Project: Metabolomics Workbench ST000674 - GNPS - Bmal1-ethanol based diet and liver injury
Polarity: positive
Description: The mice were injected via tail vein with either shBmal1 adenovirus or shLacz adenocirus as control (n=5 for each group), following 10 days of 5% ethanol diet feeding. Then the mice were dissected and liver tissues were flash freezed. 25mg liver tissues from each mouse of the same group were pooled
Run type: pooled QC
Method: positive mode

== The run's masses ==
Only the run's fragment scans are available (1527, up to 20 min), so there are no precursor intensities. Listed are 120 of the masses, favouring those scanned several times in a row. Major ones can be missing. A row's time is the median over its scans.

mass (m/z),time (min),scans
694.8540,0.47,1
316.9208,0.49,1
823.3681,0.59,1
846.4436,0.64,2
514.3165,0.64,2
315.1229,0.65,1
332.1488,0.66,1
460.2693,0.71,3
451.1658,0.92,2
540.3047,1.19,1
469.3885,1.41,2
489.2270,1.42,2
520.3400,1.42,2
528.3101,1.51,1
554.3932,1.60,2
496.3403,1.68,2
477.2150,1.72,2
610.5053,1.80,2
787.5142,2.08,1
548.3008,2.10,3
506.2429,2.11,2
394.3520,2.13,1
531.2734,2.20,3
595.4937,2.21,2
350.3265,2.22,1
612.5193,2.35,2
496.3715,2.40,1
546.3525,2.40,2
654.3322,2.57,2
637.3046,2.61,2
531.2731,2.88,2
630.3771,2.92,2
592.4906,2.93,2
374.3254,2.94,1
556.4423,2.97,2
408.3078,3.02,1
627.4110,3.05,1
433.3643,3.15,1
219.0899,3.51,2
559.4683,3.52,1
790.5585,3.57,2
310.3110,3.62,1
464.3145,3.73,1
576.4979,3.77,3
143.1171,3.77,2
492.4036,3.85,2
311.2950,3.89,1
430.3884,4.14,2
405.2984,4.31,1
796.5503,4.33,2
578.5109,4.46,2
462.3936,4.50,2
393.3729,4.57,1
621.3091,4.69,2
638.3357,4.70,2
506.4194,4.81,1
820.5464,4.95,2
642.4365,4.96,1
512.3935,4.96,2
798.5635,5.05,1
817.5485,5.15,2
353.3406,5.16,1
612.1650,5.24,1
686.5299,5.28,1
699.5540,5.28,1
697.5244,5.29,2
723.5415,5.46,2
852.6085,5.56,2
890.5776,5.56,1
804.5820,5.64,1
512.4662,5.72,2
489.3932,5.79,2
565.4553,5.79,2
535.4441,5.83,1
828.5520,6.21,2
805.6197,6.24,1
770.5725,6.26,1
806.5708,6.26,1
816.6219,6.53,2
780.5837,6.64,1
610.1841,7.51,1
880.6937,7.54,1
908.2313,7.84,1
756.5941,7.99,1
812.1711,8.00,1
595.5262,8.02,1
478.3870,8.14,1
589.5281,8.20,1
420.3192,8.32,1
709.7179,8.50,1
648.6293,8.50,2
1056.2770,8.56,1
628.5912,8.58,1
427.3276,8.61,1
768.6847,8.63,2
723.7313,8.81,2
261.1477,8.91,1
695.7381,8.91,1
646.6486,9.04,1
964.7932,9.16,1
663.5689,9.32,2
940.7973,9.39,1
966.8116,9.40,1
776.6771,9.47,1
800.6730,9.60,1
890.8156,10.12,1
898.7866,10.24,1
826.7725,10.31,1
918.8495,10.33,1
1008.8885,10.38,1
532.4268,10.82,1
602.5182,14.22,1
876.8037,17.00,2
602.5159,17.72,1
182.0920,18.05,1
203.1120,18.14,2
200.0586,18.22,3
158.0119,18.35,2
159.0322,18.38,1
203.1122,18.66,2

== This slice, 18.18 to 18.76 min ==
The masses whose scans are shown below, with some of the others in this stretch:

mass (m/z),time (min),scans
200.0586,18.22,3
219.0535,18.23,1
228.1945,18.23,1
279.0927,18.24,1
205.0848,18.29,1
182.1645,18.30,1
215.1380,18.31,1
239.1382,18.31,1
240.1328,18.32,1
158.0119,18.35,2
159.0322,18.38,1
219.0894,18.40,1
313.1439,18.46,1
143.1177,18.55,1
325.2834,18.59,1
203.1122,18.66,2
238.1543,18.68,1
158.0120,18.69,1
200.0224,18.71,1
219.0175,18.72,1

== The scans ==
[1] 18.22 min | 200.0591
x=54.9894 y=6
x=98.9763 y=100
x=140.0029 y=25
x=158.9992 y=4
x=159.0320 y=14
Reads as calcium adduct ion (CaC7H14NO3+).

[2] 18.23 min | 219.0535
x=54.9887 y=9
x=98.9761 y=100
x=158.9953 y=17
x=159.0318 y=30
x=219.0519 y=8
Likely metal adduct ion.

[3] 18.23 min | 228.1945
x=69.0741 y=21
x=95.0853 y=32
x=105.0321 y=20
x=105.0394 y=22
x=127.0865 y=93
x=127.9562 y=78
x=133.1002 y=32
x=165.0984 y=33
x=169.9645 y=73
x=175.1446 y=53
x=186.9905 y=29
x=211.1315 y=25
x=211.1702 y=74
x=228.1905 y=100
By mass alone: 95.0853 C7H11+.

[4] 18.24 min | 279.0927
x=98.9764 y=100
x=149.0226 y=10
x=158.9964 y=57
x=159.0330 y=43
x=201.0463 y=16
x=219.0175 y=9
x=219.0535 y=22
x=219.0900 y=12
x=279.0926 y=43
Neutral losses: C6H6 to 201.0463. The ion is C18H16OP+. Some main peaks are unassigned, so the spectrum may be mixed.

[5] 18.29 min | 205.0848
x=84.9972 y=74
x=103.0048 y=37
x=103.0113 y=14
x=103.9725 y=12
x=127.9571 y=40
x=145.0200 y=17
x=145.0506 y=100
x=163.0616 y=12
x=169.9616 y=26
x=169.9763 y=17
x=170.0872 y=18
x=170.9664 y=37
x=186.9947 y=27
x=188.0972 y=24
Tentative composition C12H13O3+. The call may need more than this one scan. Some main peaks are unassigned, so the spectrum may be mixed.

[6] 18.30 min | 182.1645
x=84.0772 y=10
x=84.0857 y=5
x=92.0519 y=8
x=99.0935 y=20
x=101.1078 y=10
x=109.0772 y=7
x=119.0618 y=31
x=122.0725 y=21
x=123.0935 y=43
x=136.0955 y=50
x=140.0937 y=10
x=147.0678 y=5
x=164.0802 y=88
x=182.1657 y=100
Tentative composition C10H20N3+. A better scan would help confirm this. Some main peaks are unassigned, so the spectrum may be mixed.

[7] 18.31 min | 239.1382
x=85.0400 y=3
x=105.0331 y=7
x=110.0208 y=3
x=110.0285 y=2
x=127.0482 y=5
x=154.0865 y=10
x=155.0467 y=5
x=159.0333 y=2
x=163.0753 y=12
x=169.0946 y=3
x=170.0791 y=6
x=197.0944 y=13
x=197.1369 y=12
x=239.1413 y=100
By mass alone: 85.0400 C3H5N2O+.

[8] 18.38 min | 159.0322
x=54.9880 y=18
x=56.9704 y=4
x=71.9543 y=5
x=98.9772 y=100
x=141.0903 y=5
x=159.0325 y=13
Likely inorganic or metal-containing ion.

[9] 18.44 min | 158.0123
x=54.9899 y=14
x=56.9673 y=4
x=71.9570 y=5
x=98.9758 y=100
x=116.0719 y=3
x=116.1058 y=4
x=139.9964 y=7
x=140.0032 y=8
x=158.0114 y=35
Likely inorganic or metal-containing ion.

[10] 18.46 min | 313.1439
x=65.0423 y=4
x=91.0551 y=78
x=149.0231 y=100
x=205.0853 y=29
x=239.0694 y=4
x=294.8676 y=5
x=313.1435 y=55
[M+H]+ of C19H20O4; probably Benzyl butyl phthalate, CCCCOC(=O)c1ccccc1C(=O)OCc1ccccc1 or a near isomer.
Possible structures for C19H20O4 [M+H]+ (probability):
  45% Benzyl butyl phthalate, CCCCOC(=O)c1ccccc1C(=O)OCc1ccccc1
  55% none of these

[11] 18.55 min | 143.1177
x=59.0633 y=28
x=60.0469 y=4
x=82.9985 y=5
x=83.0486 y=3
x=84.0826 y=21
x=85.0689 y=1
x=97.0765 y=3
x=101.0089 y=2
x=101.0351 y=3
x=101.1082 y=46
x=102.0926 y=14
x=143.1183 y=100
Neutral losses: C2H2O to 101.1082. Tentative composition C7H15N2O+. Another ion of the same compound would help confirm this.

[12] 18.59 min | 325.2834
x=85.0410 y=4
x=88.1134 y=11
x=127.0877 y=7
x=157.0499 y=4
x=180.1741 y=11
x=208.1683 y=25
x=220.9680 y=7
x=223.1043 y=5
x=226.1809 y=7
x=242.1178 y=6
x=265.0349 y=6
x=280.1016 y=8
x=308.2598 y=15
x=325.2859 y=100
Tentative composition C19H37N2O2+. A better scan would help confirm this.

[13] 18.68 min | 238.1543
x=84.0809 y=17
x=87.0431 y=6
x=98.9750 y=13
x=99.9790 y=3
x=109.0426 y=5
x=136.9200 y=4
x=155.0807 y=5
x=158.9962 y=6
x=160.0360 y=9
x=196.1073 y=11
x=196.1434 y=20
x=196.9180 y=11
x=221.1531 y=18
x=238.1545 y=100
Neutral losses: C2H2O to 196.1434, C3H6 to 196.1073. By mass alone: 84.0809 C5H10N+.

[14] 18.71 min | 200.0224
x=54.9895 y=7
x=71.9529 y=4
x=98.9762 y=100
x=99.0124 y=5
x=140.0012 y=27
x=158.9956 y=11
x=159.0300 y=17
Reads as calcium adduct ion (CaC6H10NO4+).

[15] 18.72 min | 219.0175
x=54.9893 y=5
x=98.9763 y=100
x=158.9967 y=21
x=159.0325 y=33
Likely metal adduct ion.

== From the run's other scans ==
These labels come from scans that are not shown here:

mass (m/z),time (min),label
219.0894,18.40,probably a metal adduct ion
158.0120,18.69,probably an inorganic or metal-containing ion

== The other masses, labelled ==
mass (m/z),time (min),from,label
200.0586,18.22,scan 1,probably a calcium adduct ion
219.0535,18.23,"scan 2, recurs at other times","probably a metal adduct ion (perhaps background, or a peak's tail)"
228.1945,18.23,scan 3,unknown
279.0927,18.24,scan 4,probably C18H16OP+ (the spectrum may be mixed)
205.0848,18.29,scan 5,tentatively C12H13O3+ (the spectrum may be mixed)
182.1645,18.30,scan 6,tentatively C10H20N3+ (the spectrum may be mixed)
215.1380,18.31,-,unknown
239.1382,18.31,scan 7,unknown
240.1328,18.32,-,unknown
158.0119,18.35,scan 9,probably an inorganic or metal-containing ion
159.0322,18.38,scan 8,probably an inorganic or metal-containing ion
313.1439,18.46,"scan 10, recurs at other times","likely Benzyl butyl phthalate or an isomer, C19H20O4 [M+H]+, usually a lab contaminant (perhaps background, or a peak's tail)"
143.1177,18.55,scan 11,tentatively C7H15N2O+
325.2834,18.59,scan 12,tentatively C19H37N2O2+
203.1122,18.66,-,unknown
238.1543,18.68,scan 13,unknown
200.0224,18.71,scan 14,probably a calcium adduct ion
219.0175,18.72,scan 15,probably a metal adduct ion